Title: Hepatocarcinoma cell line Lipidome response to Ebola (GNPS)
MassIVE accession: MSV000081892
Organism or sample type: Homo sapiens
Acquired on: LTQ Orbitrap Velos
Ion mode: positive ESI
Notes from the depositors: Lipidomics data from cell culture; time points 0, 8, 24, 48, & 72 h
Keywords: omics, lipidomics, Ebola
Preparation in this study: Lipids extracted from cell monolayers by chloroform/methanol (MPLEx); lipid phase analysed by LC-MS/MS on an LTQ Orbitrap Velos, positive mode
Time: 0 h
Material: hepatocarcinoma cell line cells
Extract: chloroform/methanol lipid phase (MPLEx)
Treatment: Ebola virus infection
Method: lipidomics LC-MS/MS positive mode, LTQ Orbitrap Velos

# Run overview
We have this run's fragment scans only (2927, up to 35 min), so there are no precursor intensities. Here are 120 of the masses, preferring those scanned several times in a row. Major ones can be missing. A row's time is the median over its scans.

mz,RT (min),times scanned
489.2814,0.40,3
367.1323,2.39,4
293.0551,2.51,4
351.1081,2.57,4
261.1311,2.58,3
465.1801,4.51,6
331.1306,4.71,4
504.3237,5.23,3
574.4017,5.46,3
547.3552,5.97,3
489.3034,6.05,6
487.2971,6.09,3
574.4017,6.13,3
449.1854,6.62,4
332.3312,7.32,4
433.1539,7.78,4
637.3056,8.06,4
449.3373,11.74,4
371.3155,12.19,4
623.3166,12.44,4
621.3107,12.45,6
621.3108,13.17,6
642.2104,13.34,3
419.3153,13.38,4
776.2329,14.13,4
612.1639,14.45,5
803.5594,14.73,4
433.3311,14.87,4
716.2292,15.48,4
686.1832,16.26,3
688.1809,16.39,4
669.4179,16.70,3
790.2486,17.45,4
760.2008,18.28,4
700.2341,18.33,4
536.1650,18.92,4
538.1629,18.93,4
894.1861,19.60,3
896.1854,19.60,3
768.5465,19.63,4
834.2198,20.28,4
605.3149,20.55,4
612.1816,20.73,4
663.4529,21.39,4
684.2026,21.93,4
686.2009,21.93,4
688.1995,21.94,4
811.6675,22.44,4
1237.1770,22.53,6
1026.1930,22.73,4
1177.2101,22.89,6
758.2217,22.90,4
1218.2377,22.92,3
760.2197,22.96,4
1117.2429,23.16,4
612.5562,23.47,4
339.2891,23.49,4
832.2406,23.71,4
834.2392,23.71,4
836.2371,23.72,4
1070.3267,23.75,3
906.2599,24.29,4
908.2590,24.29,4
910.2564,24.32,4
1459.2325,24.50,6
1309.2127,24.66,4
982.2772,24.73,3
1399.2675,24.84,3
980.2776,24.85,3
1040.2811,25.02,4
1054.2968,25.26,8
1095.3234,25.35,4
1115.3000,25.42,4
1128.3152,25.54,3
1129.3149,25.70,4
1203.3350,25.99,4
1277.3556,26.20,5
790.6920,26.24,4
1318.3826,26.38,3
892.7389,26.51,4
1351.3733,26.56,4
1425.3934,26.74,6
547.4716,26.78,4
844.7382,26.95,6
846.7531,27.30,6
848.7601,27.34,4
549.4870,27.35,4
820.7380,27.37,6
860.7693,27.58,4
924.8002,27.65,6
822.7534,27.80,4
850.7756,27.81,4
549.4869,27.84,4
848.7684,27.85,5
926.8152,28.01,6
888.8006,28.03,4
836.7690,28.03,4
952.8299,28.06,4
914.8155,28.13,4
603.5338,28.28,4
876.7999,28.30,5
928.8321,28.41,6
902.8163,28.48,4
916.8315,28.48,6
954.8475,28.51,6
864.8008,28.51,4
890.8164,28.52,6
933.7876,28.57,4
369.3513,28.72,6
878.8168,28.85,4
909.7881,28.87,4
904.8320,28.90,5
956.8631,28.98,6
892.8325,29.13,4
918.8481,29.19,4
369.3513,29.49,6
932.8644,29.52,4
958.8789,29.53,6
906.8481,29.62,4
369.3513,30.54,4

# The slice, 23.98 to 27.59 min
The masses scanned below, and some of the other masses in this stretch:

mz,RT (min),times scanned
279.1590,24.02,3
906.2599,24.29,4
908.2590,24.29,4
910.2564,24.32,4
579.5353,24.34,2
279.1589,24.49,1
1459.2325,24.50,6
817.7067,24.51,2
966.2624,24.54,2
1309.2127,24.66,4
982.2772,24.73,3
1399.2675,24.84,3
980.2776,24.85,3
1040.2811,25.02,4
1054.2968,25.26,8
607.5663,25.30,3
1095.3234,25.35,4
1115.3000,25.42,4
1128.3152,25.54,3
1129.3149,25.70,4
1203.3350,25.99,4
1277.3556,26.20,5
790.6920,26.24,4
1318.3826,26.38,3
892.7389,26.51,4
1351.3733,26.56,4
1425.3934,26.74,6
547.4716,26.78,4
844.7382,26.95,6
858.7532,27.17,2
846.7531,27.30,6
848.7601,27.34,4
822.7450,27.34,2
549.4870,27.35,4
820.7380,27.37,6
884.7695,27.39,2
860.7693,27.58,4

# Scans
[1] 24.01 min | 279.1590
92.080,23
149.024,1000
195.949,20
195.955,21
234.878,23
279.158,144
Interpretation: C16H23O4+; most likely C16H22O4 as [M+H]+. No structure assigned.
Assigned peaks:
279.158 C16H23O4+ precursor
149.024 C8H5O3+
Structure candidates for C16H22O4 [M+H]+, most likely first:
Dibutyl phthalate, CCCCOC(=O)c1ccccc1C(=O)OCCCC, p=0.27
Diisobutyl phthalate, CC(C)COC(=O)c1ccccc1C(=O)OCC(C)C, p=0.07
Octyl hydrogen phthalate, CCCCCCCCOC(=O)c1ccccc1C(=O)O, p=0.07
other, p=0.59

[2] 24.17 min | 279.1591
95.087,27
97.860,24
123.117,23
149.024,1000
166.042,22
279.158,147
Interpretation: Tentatively Dibutyl phthalate, CCCCOC(=O)c1ccccc1C(=O)OCCCC or a related isomer (C16H22O4, [M+H]+). Likely class: Benzene and substituted derivatives.
Assigned peaks:
279.158 C16H23O4+ precursor
149.024 C8H5O3+

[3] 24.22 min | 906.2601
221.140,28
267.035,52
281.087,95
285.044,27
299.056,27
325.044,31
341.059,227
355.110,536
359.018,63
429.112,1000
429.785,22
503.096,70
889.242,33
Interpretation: Likely siloxane background ion. This scan alone may not settle the call.

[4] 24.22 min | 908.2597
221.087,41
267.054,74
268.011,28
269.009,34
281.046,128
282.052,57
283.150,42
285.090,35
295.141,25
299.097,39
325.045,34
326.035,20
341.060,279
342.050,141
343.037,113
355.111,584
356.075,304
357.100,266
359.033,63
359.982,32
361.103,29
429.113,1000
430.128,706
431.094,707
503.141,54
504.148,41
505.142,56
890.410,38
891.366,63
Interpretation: Likely siloxane background ion. This scan alone may not settle the call.

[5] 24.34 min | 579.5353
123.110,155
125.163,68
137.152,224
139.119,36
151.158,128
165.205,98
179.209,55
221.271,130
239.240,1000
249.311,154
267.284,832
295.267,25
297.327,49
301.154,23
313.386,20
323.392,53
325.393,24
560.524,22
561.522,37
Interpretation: The ion is C37H71O4+. This scan alone may not settle the call.

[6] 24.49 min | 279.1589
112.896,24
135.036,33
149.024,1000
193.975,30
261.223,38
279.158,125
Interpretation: C16H23O4+; most likely C16H22O4 as [M+H]+. No structure assigned.
Assigned peaks:
279.158 C16H23O4+ precursor
149.024 C8H5O3+
Structure candidates for C16H22O4 [M+H]+, most likely first:
Dibutyl phthalate, CCCCOC(=O)c1ccccc1C(=O)OCCCC, p=0.27
Diisobutyl phthalate, CC(C)COC(=O)c1ccccc1C(=O)OCC(C)C, p=0.08
Octyl hydrogen phthalate, CCCCCCCCOC(=O)c1ccccc1C(=O)O, p=0.07
2-Methyl butyl propyl phthalate, CCCOC(=O)c1ccccc1C(=O)OCC(C)CC, p=0.03
other, p=0.55

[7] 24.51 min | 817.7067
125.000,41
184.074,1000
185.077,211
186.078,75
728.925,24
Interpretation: Tentative composition C47H96N2O6P+. The selected precursor is its M+2 isotope peak.

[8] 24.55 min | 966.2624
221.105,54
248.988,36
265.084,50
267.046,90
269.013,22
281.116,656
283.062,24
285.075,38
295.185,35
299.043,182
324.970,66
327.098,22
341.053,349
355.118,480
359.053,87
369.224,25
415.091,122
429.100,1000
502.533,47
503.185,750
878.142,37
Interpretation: Likely siloxane background ion. This scan alone may not settle the call.

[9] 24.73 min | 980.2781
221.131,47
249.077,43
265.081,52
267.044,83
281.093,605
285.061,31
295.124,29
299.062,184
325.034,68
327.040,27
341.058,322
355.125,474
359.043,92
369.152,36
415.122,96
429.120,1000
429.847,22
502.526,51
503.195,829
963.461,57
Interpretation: Likely siloxane background ion. This scan alone may not settle the call.

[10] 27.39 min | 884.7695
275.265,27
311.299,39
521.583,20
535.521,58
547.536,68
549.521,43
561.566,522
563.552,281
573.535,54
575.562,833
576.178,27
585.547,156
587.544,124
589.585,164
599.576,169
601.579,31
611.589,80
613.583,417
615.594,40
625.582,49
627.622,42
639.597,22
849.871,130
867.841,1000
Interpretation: Tentative composition C56H102NO6+.

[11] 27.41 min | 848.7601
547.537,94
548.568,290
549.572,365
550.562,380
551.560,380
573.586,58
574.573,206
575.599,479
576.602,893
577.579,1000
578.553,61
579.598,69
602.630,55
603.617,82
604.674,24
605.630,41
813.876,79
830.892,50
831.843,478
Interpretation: Tentative composition C53H100NO6+. The selected precursor is its M+2 isotope peak.

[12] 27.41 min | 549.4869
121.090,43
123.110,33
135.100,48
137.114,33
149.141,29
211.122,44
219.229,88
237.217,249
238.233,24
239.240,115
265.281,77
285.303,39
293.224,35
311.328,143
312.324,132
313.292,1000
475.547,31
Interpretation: The ion is C35H65O4+. This scan alone may not settle the call. Much of the strong signal is not assigned to this ion.

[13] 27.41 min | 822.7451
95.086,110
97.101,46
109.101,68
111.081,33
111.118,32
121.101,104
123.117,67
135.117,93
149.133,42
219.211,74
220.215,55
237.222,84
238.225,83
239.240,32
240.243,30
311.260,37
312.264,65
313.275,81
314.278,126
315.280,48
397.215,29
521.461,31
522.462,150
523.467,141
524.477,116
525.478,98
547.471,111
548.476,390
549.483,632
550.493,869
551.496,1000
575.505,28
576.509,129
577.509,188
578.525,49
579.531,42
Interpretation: Tentative composition C51H98NO6+. The selected precursor is its M+2 isotope peak.

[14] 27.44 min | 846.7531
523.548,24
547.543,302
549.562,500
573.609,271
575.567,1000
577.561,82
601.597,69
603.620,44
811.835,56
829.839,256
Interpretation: Tentative composition C53H100NO6+. This scan alone may not settle the call.

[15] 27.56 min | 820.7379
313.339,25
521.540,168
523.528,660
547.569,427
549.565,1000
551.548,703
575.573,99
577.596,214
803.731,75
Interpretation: The ion is C51H98NO6+. This scan alone may not settle the call.

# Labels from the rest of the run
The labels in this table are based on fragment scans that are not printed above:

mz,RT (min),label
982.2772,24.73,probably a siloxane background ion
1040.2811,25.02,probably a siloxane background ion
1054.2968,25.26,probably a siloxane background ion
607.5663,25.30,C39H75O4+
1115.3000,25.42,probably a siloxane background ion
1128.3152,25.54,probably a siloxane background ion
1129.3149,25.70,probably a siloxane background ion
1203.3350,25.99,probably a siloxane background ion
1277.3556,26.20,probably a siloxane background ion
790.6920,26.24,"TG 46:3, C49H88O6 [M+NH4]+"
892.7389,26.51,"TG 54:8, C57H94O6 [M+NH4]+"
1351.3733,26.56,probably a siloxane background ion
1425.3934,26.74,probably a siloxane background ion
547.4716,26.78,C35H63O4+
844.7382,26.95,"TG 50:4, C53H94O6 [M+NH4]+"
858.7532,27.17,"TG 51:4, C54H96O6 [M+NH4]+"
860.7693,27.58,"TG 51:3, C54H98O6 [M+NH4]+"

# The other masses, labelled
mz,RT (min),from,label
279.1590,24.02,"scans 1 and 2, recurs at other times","tentatively Dibutyl phthalate or an isomer, C16H22O4 [M+H]+, usually a lab contaminant (perhaps background, or a peak's tail)"
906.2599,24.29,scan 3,probably a siloxane background ion
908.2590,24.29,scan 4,probably a siloxane background ion
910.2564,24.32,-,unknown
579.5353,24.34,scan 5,probably C37H71O4+
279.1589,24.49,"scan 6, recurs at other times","probably C16H22O4 [M+H]+ (perhaps background, or a peak's tail)"
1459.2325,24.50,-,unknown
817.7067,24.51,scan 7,perhaps an isotope peak of C47H96N2O6P+
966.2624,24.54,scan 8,probably a siloxane background ion
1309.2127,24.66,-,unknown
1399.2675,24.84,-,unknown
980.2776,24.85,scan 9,probably a siloxane background ion
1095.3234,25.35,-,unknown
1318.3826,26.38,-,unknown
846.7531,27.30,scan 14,tentatively C53H100NO6+
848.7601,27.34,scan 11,perhaps an isotope peak of C53H100NO6+
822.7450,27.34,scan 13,perhaps an isotope peak of C51H98NO6+
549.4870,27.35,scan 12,probably C35H65O4+ (the spectrum may be mixed)
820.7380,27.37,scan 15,probably C51H98NO6+
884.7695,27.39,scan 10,tentatively C56H102NO6+